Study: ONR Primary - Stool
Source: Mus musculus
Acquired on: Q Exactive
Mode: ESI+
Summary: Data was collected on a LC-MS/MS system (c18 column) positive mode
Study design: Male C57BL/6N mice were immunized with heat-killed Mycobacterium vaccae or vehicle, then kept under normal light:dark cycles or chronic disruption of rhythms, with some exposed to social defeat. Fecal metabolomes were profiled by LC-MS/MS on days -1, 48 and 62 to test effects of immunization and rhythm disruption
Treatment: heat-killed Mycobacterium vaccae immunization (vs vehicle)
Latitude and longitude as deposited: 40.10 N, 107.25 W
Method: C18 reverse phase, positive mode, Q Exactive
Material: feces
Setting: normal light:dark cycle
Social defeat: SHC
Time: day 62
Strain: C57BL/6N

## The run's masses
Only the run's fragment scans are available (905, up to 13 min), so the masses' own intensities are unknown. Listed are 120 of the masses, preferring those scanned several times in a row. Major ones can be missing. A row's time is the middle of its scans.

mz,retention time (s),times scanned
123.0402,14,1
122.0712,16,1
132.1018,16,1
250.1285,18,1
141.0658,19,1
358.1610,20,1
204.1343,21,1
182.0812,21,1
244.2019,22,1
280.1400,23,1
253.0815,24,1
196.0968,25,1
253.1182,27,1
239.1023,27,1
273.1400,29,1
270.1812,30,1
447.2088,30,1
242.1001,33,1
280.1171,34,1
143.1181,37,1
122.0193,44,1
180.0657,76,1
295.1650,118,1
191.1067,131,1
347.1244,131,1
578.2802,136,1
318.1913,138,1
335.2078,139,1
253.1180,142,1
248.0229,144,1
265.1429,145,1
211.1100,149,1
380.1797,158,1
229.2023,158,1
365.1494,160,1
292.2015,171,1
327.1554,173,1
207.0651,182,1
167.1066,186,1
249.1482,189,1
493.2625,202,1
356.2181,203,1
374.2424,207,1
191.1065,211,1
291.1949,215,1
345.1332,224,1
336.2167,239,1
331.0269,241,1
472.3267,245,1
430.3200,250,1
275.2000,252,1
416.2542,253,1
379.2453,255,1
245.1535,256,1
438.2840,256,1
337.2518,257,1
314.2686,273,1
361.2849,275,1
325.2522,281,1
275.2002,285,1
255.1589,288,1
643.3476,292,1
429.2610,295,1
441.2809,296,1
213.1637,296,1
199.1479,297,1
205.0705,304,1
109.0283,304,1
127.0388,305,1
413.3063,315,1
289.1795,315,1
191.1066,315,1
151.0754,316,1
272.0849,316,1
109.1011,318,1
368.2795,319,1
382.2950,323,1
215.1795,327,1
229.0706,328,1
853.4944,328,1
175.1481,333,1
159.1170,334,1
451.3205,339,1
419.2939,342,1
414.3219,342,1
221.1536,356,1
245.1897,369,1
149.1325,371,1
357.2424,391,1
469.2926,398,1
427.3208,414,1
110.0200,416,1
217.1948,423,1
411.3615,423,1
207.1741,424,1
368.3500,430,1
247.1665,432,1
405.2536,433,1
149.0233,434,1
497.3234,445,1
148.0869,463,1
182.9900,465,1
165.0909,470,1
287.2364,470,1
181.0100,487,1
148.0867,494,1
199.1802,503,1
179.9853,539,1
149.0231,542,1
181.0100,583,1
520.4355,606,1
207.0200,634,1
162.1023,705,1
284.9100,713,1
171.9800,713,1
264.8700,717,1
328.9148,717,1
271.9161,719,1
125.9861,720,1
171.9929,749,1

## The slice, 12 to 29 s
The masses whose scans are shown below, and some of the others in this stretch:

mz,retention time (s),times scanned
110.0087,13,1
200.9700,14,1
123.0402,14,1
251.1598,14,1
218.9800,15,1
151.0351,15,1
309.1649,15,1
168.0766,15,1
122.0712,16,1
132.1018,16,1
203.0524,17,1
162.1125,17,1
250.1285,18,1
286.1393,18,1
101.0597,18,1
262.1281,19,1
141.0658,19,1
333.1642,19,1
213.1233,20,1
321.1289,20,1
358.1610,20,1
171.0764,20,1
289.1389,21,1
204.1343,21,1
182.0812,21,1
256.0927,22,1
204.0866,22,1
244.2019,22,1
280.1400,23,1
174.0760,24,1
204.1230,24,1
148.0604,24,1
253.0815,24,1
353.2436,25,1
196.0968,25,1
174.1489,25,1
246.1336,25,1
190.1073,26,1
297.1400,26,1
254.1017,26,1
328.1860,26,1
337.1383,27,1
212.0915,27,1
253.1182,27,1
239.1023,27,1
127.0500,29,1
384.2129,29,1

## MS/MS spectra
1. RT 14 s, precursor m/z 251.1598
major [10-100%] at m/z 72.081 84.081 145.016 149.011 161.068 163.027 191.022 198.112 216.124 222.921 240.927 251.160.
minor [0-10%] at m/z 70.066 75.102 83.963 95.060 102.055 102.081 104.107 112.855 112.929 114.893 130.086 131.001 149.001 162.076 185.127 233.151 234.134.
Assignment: Ion formula probably C10H23N2O5+. Estimated probability 0.54.
Fragment ions: 70.066 = C4H8N+; 72.081 = C4H10N+; 84.081 = C5H10N+; 95.060 = C5H7N2+; 102.055 = C4H8NO2+; 104.107 = C5H14NO+; 130.086 = C6H12NO2+; 162.076 = C6H12NO4+ (C4H11NO lost); 198.112 = C10H16NO3+ (2 H2O + NH3 lost); 216.124 = C10H18NO4+ (H2O + NH3 lost); 233.151 = C10H21N2O4+ (H2O lost); 234.134 = C10H20NO5+ (NH3 lost); 251.160 = precursor

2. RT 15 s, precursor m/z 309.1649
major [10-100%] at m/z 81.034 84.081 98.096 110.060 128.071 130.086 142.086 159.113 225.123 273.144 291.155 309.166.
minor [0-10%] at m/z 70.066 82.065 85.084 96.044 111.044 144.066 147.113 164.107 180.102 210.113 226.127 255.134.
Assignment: C12H24N2O7, seen as [M+H]+. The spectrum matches fructosyl-lysine, NC(CCCCNCC(=O)C(O)C(O)C(O)CO)C(=O)O (MSI level 2).
Fragment ions: 81.034 = C5H5O+; 82.065 = C5H8N+; 84.081 = C5H10N+; 96.044 = C5H6NO+; 98.096 = C6H12N+; 110.060 = C6H8NO+; 111.044 = C6H7O2+; 128.071 = C6H10NO2+; 130.086 = C6H12NO2+ (piece *CCCCC(N)C(=O)O); 144.066 = C6H10NO3+; 147.113 = C6H15N2O2+ (piece *NCCCCC(N)C(=O)O); 159.113 = C7H15N2O2+ (piece *CNCCCCC(N)C(=O)O); 164.107 = C10H14NO+; 180.102 = C10H14NO2+; 225.123 = C11H17N2O3+; 255.134 = C12H19N2O4+ (3 H2O lost); 273.144 = C12H21N2O5+ (2 H2O lost); 291.155 = C12H23N2O6+ (H2O lost); 309.166 = precursor

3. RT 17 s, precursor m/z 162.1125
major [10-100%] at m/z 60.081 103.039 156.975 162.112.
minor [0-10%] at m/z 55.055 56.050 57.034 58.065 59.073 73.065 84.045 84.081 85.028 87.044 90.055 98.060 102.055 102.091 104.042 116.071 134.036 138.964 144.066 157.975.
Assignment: Composition C7H16NO3+; not identified further. Estimated probability 1.00.
Fragment ions: 58.065 = C3H8N+; 60.081 = C3H10N+; 84.045 = C4H6NO+; 85.028 = C4H5O2+; 87.044 = C4H7O2+ (C3H9NO lost); 98.060 = C5H8NO+; 102.055 = C4H8NO2+ (C3H8O lost); 102.091 = C5H12NO+ (C2H4O2 lost); 103.039 = C4H7O3+ (C3H9N lost); 116.071 = C5H10NO2+ (C2H6O lost); 162.112 = precursor

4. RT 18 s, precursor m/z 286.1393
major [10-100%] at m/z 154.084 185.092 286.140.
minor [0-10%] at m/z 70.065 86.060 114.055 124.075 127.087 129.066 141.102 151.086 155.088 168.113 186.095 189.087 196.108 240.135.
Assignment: Composition C12H20N3O5+; not identified further. Estimated probability 0.99.
Fragment ions: 70.065 = C4H8N+; 114.055 = C5H8NO2+; 185.092 = C8H13N2O3+; 189.087 = C7H13N2O4+ (C5H7NO lost); 286.140 = precursor

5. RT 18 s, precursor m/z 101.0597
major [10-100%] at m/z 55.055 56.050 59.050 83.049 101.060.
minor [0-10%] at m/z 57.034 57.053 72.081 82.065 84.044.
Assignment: Ion C5H9O2+, likely [M+H]+ of C5H8O2; structure open. Estimated probability 0.98.
Fragment ions: 55.055 = C4H7+ (CH2O2 lost); 59.050 = C3H7O+ (C2H2O lost); 83.049 = C5H7O+ (H2O lost); 101.060 = precursor
Ranked candidates for C5H8O2 [M+H]+: 25% 5-valerolactone, O=C1CCCCO1; 5% 4-pentenoic acid, C=CCCC(=O)O; 5% Gamma-Valerolactone, CC1CCC(=O)O1; 3% Glutaraldehyde, O=CCCCC=O; 62% not listed

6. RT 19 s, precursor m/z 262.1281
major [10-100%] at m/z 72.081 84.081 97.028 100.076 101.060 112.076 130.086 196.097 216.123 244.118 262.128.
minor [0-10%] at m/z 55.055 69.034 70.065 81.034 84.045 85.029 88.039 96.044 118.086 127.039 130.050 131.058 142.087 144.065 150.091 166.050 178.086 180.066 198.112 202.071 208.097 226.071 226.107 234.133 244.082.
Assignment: Composition C11H20NO6+; not identified further. Estimated probability 0.99.
Fragment ions: 55.055 = C4H7+; 69.034 = C4H5O+; 70.065 = C4H8N+; 72.081 = C4H10N+; 81.034 = C5H5O+; 84.045 = C4H6NO+; 84.081 = C5H10N+; 85.029 = C4H5O2+; 88.039 = C3H6NO2+; 96.044 = C5H6NO+; 97.028 = C5H5O2+; 100.076 = C5H10NO+; 101.060 = C5H9O2+; 112.076 = C6H10NO+; 118.086 = C5H12NO2+; 127.039 = C6H7O3+; 130.050 = C5H8NO3+; 130.086 = C6H12NO2+; 142.087 = C7H12NO2+; 144.065 = C6H10NO3+; 150.091 = C9H12NO+; 166.050 = C8H8NO3+; 178.086 = C10H12NO2+; 180.066 = C9H10NO3+; 196.097 = C10H14NO3+; 198.112 = C10H16NO3+ (CH2O2 + H2O lost); 202.071 = C8H12NO5+ (C3H8O lost); 208.097 = C11H14NO3+ (3 H2O lost); 216.123 = C10H18NO4+ (CH2O2 lost); 226.107 = C11H16NO4+ (2 H2O lost); 234.133 = C10H20NO5+ (CO lost); 244.118 = C11H18NO5+ (H2O lost); 262.128 = precursor
Ranked candidates for C11H21NO7 [M+H-H2O]+: 14% O=C(O)CCCCNCC(=O)C(O)C(O)C(O)CO; 86% not listed

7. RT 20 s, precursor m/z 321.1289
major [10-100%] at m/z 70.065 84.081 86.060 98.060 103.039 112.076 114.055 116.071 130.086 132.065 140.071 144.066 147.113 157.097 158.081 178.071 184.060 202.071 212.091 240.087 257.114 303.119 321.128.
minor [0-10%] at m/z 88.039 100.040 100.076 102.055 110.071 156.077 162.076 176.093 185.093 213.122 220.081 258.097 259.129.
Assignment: Ion C12H21N2O8+, likely [M+H]+ of C12H20N2O8; structure open. Estimated probability 0.94.
Fragment ions: 70.065 = C4H8N+; 84.081 = C5H10N+; 86.060 = C4H8NO+; 88.039 = C3H6NO2+; 98.060 = C5H8NO+; 100.040 = C4H6NO2+; 100.076 = C5H10NO+; 102.055 = C4H8NO2+; 103.039 = C4H7O3+; 112.076 = C6H10NO+; 114.055 = C5H8NO2+; 116.071 = C5H10NO2+; 130.086 = C6H12NO2+; 132.065 = C5H10NO3+; 140.071 = C7H10NO2+; 144.066 = C6H10NO3+; 147.113 = C6H15N2O2+; 157.097 = C7H13N2O2+; 158.081 = C7H12NO3+; 162.076 = C6H12NO4+; 176.093 = C7H14NO4+; 178.071 = C6H12NO5+; 184.060 = C8H10NO4+; 185.093 = C8H13N2O3+; 202.071 = C8H12NO5+; 212.091 = C10H14NO4+; 220.081 = C8H14NO6+; 240.087 = C11H14NO5+; 257.114 = C11H17N2O5+ (CH2O2 + H2O lost); 258.097 = C11H16NO6+ (CH5NO2 lost); 259.129 = C11H19N2O5+ (CH2O3 lost); 303.119 = C12H19N2O7+ (H2O lost); 321.128 = precursor
Ranked candidates for C12H20N2O8 [M+H]+: 14% Mugineic acid, O=C(O)C(O)CCNC(C(=O)O)C(O)CN1CCC1C(=O)O; 86% not listed

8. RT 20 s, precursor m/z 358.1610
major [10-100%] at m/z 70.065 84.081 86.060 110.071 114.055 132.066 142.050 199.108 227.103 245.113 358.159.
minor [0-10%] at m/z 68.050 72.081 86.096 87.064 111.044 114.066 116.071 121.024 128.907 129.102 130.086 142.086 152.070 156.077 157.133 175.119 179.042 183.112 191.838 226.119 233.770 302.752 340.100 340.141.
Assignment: Ion C15H24N3O7+, likely [M+H]+ of C15H23N3O7; structure open. Estimated probability 0.99.
Fragment ions: 68.050 = C4H6N+; 70.065 = C4H8N+; 84.081 = C5H10N+; 86.060 = C4H8NO+; 86.096 = C5H12N+; 110.071 = C5H8N3+; 114.055 = C5H8NO2+; 114.066 = C4H8N3O+; 116.071 = C5H10NO2+; 129.102 = C6H13N2O+; 130.086 = C6H12NO2+; 132.066 = C5H10NO3+; 142.050 = C6H8NO3+; 157.133 = C8H17N2O+; 199.108 = C9H15N2O3+; 226.119 = C10H16N3O3+; 227.103 = C10H15N2O4+; 245.113 = C10H17N2O5+; 358.159 = precursor
Ranked candidates for C15H23N3O7 [M+H]+: 23% O=C(O)C1CC(O)CN1C(=O)C1CC(O)CN1C(=O)C1CC(O)CN1; 4% CCC(=O)NCC(=O)N1CC(O)CC1C(=O)N1CC(O)CC1C(=O)O (in silico); 73% not listed

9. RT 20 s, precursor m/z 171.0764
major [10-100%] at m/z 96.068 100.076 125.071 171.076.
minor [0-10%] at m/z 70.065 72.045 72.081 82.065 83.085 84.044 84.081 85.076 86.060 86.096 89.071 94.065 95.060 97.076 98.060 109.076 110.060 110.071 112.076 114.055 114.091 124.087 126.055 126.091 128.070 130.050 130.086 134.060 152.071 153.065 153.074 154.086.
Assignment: Composition C7H11N2O3+; not identified further. Estimated probability 1.00.
Fragment ions: 70.065 = C4H8N+; 72.045 = C3H6NO+ (C4H5NO2 lost); 72.081 = C4H10N+ (C3HNO3 lost); 84.044 = C4H6NO+ (C3H5NO2 lost); 84.081 = C5H10N+ (C2HNO3 lost); 85.076 = C4H9N2+ (C3H2O3 lost); 86.060 = C4H8NO+ (C3H3NO2 lost); 89.071 = C3H9N2O+ (C4H2O2 lost); 97.076 = C5H9N2+ (C2H2O3 lost); 98.060 = C5H8NO+ (C2H3NO2 lost); 100.076 = C5H10NO+ (C2HNO2 lost); 110.060 = C6H8NO+ (CH3NO2 lost); 125.071 = C6H9N2O+ (CH2O2 lost); 126.055 = C6H8NO2+ (CH3NO lost); 153.065 = C7H9N2O2+ (H2O lost); 171.076 = precursor

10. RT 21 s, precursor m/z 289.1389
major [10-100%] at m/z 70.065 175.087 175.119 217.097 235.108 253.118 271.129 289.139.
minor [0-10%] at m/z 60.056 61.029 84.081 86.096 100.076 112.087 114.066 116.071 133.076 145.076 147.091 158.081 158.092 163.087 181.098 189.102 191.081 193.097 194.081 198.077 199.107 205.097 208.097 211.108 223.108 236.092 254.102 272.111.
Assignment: Ion C12H21N2O6+, likely [M+H]+ of C12H20N2O6; structure open. Estimated probability 0.91.
Fragment ions: 61.029 = C2H5O2+; 70.065 = C4H8N+; 84.081 = C5H10N+; 86.096 = C5H12N+; 100.076 = C5H10NO+; 116.071 = C5H10NO2+; 133.076 = C8H9N2+; 145.076 = C9H9N2+; 147.091 = C9H11N2+; 158.081 = C7H12NO3+; 163.087 = C9H11N2O+; 175.087 = C10H11N2O+; 181.098 = C9H13N2O2+; 189.102 = C11H13N2O+; 191.081 = C10H11N2O2+; 193.097 = C10H13N2O2+; 194.081 = C10H12NO3+; 198.077 = C9H12NO4+ (C3H9NO2 lost); 199.107 = C9H15N2O3+ (C3H6O3 lost); 205.097 = C11H13N2O2+; 208.097 = C11H14NO3+; 211.108 = C10H15N2O3+ (C2H6O3 lost); 217.097 = C12H13N2O2+; 223.108 = C11H15N2O3+; 235.108 = C12H15N2O3+ (3 H2O lost); 236.092 = C12H14NO4+ (2 H2O + NH3 lost); 253.118 = C12H17N2O4+ (2 H2O lost); 254.102 = C12H16NO5+ (H2O + NH3 lost); 271.129 = C12H19N2O5+ (H2O lost); 289.139 = precursor
Ranked candidates for C12H20N2O6 [M+H]+: 8% 4-[6-(2,3,4-trihydroxybutyl)pyrazin-2-yl]butane-1,2,3-triol, OCC(O)C(O)Cc1cncc(CC(O)C(O)CO)n1; 6% 4-[5-(2,3,4-trihydroxybutyl)pyrazin-2-yl]butane-1,2,3-triol, OCC(O)C(O)Cc1cnc(CC(O)C(O)CO)cn1 (in silico); 5% 1-[5-(3,4-dihydroxybutyl)pyrazin-2-yl]butane-1,2,3,4-tetrol, OCC(O)CCc1cnc(C(O)C(O)C(O)CO)cn1; 81% not listed

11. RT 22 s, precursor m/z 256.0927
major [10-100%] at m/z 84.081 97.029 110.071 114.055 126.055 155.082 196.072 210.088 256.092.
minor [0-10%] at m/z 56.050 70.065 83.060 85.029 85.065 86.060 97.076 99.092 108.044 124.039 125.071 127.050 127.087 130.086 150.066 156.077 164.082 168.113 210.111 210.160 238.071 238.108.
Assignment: Ion C10H14N3O5+, likely [M+H]+ of C10H13N3O5; structure open. Estimated probability 0.82.
Fragment ions: 70.065 = C4H8N+; 83.060 = C4H7N2+; 84.081 = C5H10N+; 85.065 = C5H9O+; 86.060 = C4H8NO+; 97.029 = C5H5O2+; 97.076 = C5H9N2+; 108.044 = C6H6NO+; 110.071 = C5H8N3+; 114.055 = C5H8NO2+; 126.055 = C6H8NO2+; 130.086 = C6H12NO2+; 150.066 = C7H8N3O+; 155.082 = C7H11N2O2+; 156.077 = C6H10N3O2+; 164.082 = C8H10N3O+ (C2H4O4 lost); 168.113 = C8H14N3O+ (C2O4 lost); 196.072 = C8H10N3O3+ (C2H4O2 lost); 210.088 = C9H12N3O3+ (CH2O2 lost); 256.092 = precursor

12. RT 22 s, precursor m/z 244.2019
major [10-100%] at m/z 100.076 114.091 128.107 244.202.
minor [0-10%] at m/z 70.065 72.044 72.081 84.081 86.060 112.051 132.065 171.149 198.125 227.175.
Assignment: Composition C12H26N3O2+; not identified further. Estimated probability 1.00.
Fragment ions: 70.065 = C4H8N+; 84.081 = C5H10N+; 86.060 = C4H8NO+; 100.076 = C5H10NO+; 114.091 = C6H12NO+; 128.107 = C7H14NO+; 227.175 = C12H23N2O2+ (NH3 lost); 244.202 = precursor

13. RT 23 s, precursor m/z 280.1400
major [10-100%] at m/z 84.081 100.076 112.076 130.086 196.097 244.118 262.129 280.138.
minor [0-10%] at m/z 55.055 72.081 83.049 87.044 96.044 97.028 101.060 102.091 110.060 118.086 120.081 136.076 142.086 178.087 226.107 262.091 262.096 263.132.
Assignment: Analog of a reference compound (CC(CO)NC(C=O)C(O)C(O)C(O)CO); mass difference +42.0106, +C2H2O. That gives C11H21NO7 ([M+H]+). The formula is firmer than the structure.
Fragment ions: 84.081 = C5H10N+; 97.028 = C5H5O2+; 100.076 = C5H10NO+; 112.076 = C6H10NO+; 118.086 = C5H12NO2+; 130.086 = C6H12NO2+; 142.086 = C7H12NO2+; 196.097 = C10H14NO3+; 226.107 = C11H16NO4+ (3 H2O lost); 244.118 = C11H18NO5+ (2 H2O lost); 262.129 = C11H20NO6+ (H2O lost); 280.138 = precursor

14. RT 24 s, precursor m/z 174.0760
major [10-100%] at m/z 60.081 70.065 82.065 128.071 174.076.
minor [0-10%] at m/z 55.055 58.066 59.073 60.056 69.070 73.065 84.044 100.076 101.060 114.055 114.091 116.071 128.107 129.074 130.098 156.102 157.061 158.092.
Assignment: Ion C7H12NO4+, likely [M+H]+ of C7H11NO4; structure open. Estimated probability 0.92. Class: Carboxylic acids and derivatives.
Fragment ions: 58.066 = C3H8N+; 60.081 = C3H10N+; 69.070 = C5H9+; 70.065 = C4H8N+; 82.065 = C5H8N+ (C2H4O4 lost); 114.055 = C5H8NO2+ (C2H4O2 lost); 116.071 = C5H10NO2+ (C2H2O2 lost); 128.071 = C6H10NO2+ (CH2O2 lost); 174.076 = precursor
Ranked candidates for C7H11NO4 [M+H]+: 13% 2,6-Piperidinedicarboxylic acid, O=C(O)C1CCCC(C(=O)O)N1; 87% not listed

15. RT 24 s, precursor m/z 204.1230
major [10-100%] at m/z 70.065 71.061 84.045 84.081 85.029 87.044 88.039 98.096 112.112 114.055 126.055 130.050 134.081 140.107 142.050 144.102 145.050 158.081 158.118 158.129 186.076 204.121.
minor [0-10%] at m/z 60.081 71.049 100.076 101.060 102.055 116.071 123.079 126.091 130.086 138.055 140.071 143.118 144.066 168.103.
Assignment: Composition C9H18NO4+; not identified further. Estimated probability 1.00.
Fragment ions: 60.081 = C3H10N+; 70.065 = C4H8N+; 71.049 = C4H7O+; 84.045 = C4H6NO+; 84.081 = C5H10N+; 85.029 = C4H5O2+; 87.044 = C4H7O2+; 88.039 = C3H6NO2+; 98.096 = C6H12N+; 100.076 = C5H10NO+; 101.060 = C5H9O2+; 102.055 = C4H8NO2+; 112.112 = C7H14N+ (C2H4O4 lost); 114.055 = C5H8NO2+ (C4H10O2 lost); 116.071 = C5H10NO2+ (C4H8O2 lost); 126.055 = C6H8NO2+; 126.091 = C7H12NO+ (C2H6O3 lost); 130.050 = C5H8NO3+ (C4H10O lost); 130.086 = C6H12NO2+ (C3H6O2 lost); 134.081 = C5H12NO3+ (C4H6O lost); 138.055 = C7H8NO2+; 140.071 = C7H10NO2+; 140.107 = C8H14NO+ (CH2O2 + H2O lost); 142.050 = C6H8NO3+; 144.066 = C6H10NO3+ (C3H8O lost); 144.102 = C7H14NO2+ (C2H4O2 lost); 145.050 = C6H9O4+ (C3H9N lost); 158.081 = C7H12NO3+ (C2H6O lost); 158.118 = C8H16NO2+ (CH2O2 lost); 168.103 = C9H14NO2+ (2 H2O lost); 204.121 = precursor

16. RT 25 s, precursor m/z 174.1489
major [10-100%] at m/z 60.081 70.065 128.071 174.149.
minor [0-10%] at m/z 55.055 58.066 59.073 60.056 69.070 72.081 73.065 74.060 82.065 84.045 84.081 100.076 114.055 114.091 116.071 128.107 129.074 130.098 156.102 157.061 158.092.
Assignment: Composition C9H20NO2+; not identified further. Estimated probability 0.99.
Fragment ions: 58.066 = C3H8N+; 60.081 = C3H10N+; 69.070 = C5H9+; 70.065 = C4H8N+; 82.065 = C5H8N+; 116.071 = C5H10NO2+ (C4H10 lost); 174.149 = precursor

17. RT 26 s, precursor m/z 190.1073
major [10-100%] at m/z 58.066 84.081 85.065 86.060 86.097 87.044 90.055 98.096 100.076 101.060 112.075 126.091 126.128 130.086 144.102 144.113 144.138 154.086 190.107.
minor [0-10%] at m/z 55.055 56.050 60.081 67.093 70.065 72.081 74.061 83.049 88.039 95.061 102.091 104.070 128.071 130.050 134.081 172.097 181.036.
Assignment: Composition C8H16NO4+; not identified further. Estimated probability 1.00.
Fragment ions: 55.055 = C4H7+; 56.050 = C3H6N+; 58.066 = C3H8N+; 60.081 = C3H10N+; 70.065 = C4H8N+; 72.081 = C4H10N+; 74.061 = C3H8NO+; 83.049 = C5H7O+; 84.081 = C5H10N+; 85.065 = C5H9O+; 86.060 = C4H8NO+; 86.097 = C5H12N+; 87.044 = C4H7O2+; 88.039 = C3H6NO2+; 90.055 = C3H8NO2+; 98.096 = C6H12N+ (C2H4O4 lost); 100.076 = C5H10NO+ (C3H6O3 lost); 101.060 = C5H9O2+ (C3H7NO2 lost); 102.091 = C5H12NO+ (C3H4O3 lost); 104.070 = C4H10NO2+ (C4H6O2 lost); 112.075 = C6H10NO+ (C2H6O3 lost); 126.091 = C7H12NO+ (CH2O2 + H2O lost); 128.071 = C6H10NO2+ (C2H6O2 lost); 130.050 = C5H8NO3+ (C3H8O lost); 130.086 = C6H12NO2+ (C2H4O2 lost); 134.081 = C5H12NO3+ (C3H4O lost); 144.102 = C7H14NO2+ (CH2O2 lost); 154.086 = C8H12NO2+ (2 H2O lost); 172.097 = C8H14NO3+ (H2O lost); 190.107 = precursor

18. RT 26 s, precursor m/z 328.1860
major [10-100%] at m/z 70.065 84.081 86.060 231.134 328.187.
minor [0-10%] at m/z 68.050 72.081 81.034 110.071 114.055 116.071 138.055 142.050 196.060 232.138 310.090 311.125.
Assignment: Ion C15H26N3O5+, likely [M+H]+ of C15H25N3O5; structure open. Estimated probability 0.99.
Fragment ions: 70.065 = C4H8N+; 72.081 = C4H10N+; 84.081 = C5H10N+; 86.060 = C4H8NO+; 142.050 = C6H8NO3+; 231.134 = C10H19N2O4+ (C5H7NO lost); 328.187 = precursor
Ranked candidates for C15H25N3O5 [M+H]+: 20% CC(C)C(NC(=O)C1CC(O)CN1C(=O)C1CCCN1)C(=O)O (in silico); 80% not listed

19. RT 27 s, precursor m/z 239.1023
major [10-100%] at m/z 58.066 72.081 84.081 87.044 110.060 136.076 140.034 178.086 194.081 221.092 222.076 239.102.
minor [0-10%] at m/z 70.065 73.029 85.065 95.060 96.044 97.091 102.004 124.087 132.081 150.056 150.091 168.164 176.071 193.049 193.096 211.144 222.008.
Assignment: Composition C11H15N2O4+; not identified further. Estimated probability 0.99.
Fragment ions: 58.066 = C3H8N+; 70.065 = C4H8N+; 72.081 = C4H10N+; 73.029 = C3H5O2+; 84.081 = C5H10N+; 85.065 = C5H9O+; 87.044 = C4H7O2+; 95.060 = C5H7N2+; 96.044 = C5H6NO+; 110.060 = C6H8NO+; 132.081 = C9H10N+; 136.076 = C8H10NO+; 140.034 = C6H6NO3+ (C5H9NO lost); 150.056 = C8H8NO2+ (C3H7NO2 lost); 150.091 = C9H12NO+ (C2H3NO3 lost); 176.071 = C10H10NO2+ (CH5NO2 lost); 178.086 = C10H12NO2+ (CH3NO2 lost); 193.049 = C10H9O4+ (CH6N2 lost); 194.081 = C10H12NO3+ (CH3NO lost); 221.092 = C11H13N2O3+ (H2O lost); 222.076 = C11H12NO4+ (NH3 lost); 239.102 = precursor

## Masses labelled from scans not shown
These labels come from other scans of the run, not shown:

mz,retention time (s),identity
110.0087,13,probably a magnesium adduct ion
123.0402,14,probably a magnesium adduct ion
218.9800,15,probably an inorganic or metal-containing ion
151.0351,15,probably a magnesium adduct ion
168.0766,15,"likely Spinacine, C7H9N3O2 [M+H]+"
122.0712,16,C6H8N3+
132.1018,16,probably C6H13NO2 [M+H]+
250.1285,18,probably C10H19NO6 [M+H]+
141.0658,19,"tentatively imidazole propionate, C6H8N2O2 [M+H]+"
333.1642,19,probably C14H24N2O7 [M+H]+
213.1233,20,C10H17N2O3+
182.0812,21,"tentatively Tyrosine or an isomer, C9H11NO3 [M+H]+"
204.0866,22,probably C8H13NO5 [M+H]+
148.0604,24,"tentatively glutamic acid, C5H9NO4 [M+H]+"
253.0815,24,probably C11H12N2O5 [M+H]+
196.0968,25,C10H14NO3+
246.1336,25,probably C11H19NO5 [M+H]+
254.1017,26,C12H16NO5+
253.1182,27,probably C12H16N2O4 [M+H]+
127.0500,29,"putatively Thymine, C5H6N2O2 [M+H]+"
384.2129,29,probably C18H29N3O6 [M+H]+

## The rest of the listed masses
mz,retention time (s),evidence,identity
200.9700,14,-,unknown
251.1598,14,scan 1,tentatively C10H23N2O5+
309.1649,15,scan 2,"putatively fructosyl-lysine, C12H24N2O7 [M+H]+"
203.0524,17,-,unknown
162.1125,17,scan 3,C7H16NO3+
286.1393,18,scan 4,C12H20N3O5+
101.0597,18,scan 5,probably C5H8O2 [M+H]+
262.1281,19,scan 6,C11H20NO6+
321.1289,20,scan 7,probably C12H20N2O8 [M+H]+
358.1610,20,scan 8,probably C15H23N3O7 [M+H]+
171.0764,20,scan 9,C7H11N2O3+
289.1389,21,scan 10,probably C12H20N2O6 [M+H]+
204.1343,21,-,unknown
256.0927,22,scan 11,probably C10H13N3O5 [M+H]+
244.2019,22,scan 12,C12H26N3O2+
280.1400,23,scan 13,probably C11H21NO7 [M+H]+
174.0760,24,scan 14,probably C7H11NO4 [M+H]+
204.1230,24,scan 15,C9H18NO4+
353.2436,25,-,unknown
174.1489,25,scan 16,C9H20NO2+
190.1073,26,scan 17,C8H16NO4+
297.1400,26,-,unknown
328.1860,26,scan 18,probably C15H25N3O5 [M+H]+
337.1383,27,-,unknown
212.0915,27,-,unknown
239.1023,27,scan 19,C11H15N2O4+